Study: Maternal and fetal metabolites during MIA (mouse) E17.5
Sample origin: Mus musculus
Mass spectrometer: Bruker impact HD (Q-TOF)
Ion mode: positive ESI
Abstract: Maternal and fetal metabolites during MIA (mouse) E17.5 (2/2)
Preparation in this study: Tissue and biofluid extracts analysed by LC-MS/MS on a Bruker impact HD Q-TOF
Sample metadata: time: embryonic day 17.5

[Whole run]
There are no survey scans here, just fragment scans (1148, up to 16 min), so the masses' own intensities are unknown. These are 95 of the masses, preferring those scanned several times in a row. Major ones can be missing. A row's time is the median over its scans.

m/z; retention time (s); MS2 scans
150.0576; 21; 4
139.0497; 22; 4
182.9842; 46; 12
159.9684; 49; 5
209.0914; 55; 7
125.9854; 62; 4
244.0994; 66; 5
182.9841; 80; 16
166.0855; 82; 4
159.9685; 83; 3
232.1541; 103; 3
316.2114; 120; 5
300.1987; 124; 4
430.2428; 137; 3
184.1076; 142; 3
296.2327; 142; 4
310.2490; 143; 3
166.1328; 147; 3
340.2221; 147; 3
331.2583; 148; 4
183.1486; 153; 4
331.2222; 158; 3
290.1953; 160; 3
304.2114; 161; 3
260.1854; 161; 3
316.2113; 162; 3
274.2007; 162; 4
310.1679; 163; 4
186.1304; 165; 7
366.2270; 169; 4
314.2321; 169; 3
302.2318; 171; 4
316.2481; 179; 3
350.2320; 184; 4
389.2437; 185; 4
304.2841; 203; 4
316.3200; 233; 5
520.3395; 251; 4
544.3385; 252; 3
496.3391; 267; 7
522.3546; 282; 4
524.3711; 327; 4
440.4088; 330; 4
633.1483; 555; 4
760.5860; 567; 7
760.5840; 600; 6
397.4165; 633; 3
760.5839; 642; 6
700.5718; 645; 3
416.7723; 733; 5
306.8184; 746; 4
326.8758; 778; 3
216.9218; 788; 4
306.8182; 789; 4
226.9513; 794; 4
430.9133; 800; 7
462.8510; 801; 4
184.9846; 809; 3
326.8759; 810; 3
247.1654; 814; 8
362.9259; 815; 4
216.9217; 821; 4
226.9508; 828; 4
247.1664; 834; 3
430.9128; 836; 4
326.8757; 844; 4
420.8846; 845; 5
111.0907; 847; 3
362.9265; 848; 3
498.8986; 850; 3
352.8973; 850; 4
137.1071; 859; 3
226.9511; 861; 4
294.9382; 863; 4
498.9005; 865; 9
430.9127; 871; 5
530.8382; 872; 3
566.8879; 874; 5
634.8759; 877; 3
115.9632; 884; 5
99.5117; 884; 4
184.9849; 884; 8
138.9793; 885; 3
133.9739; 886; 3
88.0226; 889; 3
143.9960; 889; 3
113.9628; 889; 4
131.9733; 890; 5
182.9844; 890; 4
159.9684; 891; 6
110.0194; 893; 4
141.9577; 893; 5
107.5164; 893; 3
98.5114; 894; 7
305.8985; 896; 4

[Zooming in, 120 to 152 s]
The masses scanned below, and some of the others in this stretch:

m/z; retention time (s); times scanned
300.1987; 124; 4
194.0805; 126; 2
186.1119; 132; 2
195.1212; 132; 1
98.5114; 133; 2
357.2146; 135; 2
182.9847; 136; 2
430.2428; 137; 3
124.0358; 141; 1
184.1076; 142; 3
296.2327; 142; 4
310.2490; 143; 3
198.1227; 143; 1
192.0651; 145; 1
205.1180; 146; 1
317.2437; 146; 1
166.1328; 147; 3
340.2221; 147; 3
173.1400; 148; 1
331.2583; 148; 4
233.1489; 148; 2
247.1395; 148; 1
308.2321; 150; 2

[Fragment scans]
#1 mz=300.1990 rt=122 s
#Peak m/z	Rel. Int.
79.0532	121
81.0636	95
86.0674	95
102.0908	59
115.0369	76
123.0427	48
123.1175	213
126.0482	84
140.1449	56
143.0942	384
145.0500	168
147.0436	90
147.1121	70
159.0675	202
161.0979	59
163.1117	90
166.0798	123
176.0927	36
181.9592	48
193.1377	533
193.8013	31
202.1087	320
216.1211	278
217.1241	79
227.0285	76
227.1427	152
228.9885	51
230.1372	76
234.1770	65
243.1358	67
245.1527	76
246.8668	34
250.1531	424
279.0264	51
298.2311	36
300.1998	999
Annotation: By mass alone: 147.1121 C6H15N2O2+, 123.1175 C9H15+.

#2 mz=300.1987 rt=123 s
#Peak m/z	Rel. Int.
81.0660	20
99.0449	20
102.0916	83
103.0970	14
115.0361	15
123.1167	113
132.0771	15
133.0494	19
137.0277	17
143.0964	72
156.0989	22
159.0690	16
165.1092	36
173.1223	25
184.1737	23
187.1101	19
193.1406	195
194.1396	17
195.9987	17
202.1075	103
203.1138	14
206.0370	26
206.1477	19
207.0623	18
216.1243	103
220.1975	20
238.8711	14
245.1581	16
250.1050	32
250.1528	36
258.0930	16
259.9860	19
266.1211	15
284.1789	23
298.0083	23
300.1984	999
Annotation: By mass alone: 123.1167 C9H15+, 99.0449 C5H7O2+.

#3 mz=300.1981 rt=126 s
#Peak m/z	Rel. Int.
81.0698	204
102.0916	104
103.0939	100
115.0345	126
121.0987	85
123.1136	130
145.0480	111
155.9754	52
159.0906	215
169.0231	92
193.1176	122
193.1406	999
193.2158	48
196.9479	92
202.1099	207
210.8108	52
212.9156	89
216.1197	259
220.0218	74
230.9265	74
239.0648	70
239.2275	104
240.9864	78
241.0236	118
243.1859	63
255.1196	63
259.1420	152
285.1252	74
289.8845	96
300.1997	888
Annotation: By mass alone: 81.0698 C6H9+.

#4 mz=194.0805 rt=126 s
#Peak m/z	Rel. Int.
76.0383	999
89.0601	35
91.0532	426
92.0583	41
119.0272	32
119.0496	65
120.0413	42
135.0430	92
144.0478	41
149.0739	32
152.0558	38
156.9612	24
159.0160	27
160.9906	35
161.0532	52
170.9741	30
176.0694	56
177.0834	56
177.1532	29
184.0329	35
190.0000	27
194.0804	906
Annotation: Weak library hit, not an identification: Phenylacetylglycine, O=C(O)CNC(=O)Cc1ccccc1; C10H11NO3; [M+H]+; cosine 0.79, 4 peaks. Formula candidates: C10H12NO3+ 0.91. If right, neutral C10H11NO3, [M+H]+. By mass alone: 76.0383 C2H6NO2+.

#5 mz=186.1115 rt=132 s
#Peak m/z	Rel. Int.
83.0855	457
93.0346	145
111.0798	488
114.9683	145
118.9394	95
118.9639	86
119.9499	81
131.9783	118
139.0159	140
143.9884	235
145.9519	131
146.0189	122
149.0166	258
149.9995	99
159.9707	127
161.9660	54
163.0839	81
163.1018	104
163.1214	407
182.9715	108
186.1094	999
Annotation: Mass differences fit C2H5NO2 to 111.0798. By mass alone: 83.0855 C6H11+.

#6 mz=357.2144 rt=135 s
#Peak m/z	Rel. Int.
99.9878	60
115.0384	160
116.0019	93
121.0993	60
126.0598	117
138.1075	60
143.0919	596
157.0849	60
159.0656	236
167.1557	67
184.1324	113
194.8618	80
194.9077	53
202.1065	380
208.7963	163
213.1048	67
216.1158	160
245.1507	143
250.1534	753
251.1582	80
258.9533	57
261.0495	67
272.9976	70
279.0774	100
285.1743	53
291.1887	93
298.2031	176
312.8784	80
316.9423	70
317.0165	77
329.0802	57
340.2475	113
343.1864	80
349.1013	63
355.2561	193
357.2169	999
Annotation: By mass alone: 167.1557 C10H19N2+, 143.0919 C5H11N4O+.

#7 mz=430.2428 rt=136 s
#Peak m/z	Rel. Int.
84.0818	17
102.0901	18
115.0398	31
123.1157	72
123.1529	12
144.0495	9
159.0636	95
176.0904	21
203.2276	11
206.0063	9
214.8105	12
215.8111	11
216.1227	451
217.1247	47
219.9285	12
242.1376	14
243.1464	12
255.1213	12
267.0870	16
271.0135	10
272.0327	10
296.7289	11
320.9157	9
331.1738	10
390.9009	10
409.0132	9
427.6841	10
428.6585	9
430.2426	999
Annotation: [M+H]+ of C21H35NO8, probably COC(=O)CCC(=O)OCCN1C(C)(C)CC(OC(=O)CCC(=O)OC)CC1(C)C. Estimated probability 0.75.
Structure candidates for C21H35NO8 [M+H]+, most likely first: COC(=O)CCC(=O)OCCN1C(C)(C)CC(OC(=O)CCC(=O)OC)CC1(C)C, p=0.75; none of these, p=0.25

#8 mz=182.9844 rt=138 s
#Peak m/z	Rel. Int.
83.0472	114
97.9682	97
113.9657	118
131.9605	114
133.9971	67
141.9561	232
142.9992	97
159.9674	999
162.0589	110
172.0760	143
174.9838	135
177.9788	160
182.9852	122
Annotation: Likely inorganic or metal-containing ion. Estimated probability 0.80.

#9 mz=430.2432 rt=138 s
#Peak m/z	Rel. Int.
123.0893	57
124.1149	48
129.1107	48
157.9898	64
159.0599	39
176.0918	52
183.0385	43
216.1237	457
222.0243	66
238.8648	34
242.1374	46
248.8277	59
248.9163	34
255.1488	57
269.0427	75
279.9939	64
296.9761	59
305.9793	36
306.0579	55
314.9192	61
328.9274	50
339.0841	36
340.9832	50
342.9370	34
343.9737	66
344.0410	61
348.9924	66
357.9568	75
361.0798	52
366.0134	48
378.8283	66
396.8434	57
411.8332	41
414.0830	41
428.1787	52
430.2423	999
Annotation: Composition C21H36NO8+; not identified further. A better scan would help confirm this.

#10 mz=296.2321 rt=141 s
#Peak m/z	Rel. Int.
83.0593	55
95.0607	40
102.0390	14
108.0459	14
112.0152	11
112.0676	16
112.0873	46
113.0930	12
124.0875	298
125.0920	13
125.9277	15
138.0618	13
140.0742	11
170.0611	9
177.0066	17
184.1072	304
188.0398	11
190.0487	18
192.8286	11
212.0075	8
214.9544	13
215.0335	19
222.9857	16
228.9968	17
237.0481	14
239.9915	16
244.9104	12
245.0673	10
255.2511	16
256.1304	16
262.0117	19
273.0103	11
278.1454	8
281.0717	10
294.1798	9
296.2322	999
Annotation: Formula candidates: C16H30N3O2+ 0.24. By mass alone: 95.0607 C5H7N2+.

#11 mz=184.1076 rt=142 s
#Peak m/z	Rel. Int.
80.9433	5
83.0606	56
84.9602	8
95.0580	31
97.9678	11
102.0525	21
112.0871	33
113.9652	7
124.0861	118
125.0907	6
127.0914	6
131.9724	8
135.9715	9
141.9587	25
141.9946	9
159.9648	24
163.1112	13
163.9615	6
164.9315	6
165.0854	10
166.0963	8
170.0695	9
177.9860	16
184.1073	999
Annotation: C8H14N3O2+; most likely C8H13N3O2 as [M+H]+. No structure assigned. A better scan would help confirm this. Estimated probability 0.77.

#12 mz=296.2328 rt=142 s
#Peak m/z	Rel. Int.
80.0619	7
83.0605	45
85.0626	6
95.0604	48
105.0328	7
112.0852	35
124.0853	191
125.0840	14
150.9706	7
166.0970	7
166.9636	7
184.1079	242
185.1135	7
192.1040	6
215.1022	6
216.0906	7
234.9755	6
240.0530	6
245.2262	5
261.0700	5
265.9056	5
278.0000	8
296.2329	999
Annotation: By mass alone: 95.0604 C5H7N2+, 83.0605 C4H7N2+.

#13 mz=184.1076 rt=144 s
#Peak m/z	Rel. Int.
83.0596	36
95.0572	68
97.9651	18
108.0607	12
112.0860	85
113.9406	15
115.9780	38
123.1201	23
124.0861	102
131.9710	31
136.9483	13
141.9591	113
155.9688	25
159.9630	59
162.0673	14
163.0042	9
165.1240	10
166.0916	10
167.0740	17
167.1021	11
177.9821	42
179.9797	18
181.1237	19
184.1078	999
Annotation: C8H14N3O2+; most likely C8H13N3O2 as [M+H]+. No structure assigned.

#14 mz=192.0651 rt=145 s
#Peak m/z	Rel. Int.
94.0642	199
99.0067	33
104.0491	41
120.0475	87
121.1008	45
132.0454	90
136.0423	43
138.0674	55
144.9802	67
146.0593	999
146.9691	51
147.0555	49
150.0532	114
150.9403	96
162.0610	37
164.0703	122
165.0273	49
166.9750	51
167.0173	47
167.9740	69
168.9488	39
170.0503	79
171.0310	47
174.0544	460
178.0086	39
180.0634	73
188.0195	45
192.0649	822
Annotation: C10H10NO3+; most likely C10H9NO3 as [M+H]+. No structure assigned. Estimated probability 0.98.

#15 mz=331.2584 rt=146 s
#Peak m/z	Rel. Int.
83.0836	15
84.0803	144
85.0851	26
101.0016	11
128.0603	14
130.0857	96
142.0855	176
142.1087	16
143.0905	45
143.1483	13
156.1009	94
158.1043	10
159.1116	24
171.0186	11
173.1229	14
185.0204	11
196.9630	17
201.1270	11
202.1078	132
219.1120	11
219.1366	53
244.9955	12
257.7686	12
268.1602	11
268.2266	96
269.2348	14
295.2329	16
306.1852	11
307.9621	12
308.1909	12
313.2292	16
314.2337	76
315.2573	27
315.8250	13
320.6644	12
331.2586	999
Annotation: C17H35N2O4+; most likely C17H34N2O4 as [M+H]+. No structure assigned. Estimated probability 0.95. Likely class: Carboxylic acids and derivatives.

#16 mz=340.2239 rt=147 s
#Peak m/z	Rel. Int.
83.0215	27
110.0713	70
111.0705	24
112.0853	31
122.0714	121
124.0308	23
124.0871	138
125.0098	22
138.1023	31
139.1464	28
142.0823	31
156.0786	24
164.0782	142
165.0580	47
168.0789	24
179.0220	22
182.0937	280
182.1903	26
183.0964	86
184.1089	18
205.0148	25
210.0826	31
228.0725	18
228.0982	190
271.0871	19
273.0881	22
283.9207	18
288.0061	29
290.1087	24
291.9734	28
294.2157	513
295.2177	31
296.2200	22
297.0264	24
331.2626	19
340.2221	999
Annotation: C17H30N3O4+; most likely C17H29N3O4 as [M+H]+. No structure assigned. Estimated probability 0.94. Likely class: Carboxylic acids and derivatives.
Structure candidates for C17H29N3O4 [M+H]+, most likely first: CCCCCCCCOC(=O)CCNC(Cc1cnc[nH]1)C(=O)O (in silico), p=0.20; none of these, p=0.80

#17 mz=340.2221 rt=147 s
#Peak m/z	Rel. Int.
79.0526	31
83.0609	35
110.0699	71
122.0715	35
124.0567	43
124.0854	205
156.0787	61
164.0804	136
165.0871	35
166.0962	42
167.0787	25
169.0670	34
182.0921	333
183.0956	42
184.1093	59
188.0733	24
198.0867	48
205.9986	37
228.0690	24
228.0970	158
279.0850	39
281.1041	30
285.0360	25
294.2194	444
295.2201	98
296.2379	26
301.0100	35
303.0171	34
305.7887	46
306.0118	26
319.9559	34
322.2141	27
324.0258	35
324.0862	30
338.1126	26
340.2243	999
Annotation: C17H30N3O4+; most likely C17H29N3O4 as [M+H]+. No structure assigned. Estimated probability 0.93. Likely class: Carboxylic acids and derivatives.
Structure candidates for C17H29N3O4 [M+H]+, most likely first: CCCCCCCCOC(=O)CCNC(Cc1cnc[nH]1)C(=O)O (in silico), p=0.20; none of these, p=0.80

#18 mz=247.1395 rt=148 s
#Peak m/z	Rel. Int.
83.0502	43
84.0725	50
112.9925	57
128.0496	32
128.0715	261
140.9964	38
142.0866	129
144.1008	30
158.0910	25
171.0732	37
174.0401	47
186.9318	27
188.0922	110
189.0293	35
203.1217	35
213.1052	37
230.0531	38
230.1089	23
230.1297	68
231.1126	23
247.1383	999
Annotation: By mass alone: 128.0715 C6H10NO2+.

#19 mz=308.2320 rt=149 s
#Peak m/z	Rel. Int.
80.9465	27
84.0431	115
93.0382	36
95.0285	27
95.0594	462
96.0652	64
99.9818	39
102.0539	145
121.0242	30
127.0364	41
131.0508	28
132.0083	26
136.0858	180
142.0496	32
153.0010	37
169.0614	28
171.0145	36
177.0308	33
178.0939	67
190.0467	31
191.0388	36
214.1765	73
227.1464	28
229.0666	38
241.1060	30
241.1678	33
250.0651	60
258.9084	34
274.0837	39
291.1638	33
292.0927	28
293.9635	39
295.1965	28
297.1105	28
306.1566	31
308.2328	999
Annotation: Formula candidates: C17H30N3O2+ 0.09. By mass alone: 102.0539 C4H8NO2+.

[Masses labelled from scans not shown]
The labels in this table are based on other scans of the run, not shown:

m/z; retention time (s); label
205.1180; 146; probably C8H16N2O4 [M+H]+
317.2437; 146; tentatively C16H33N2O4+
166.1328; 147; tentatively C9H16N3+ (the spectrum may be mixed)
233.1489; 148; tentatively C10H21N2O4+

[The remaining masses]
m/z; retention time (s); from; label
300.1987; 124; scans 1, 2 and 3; not assigned
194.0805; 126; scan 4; not assigned
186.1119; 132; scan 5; not assigned
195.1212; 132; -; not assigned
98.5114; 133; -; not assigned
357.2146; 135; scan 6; not assigned
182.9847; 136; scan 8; probably an inorganic or metal-containing ion
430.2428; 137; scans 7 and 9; likely COC(=O)CCC(=O)OCCN1C(C)(C)CC(OC(=O)CCC(=O)OC)CC1(C)C, C21H35NO8 [M+H]+, usually a lab contaminant
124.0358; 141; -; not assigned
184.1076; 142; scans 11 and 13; probably C8H13N3O2 [M+H]+
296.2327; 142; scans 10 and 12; not assigned
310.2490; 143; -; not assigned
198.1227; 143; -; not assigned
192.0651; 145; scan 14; probably C10H9NO3 [M+H]+
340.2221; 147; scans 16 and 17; probably C17H29N3O4 [M+H]+
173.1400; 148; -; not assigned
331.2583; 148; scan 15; probably C17H34N2O4 [M+H]+
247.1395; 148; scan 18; not assigned
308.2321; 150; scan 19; not assigned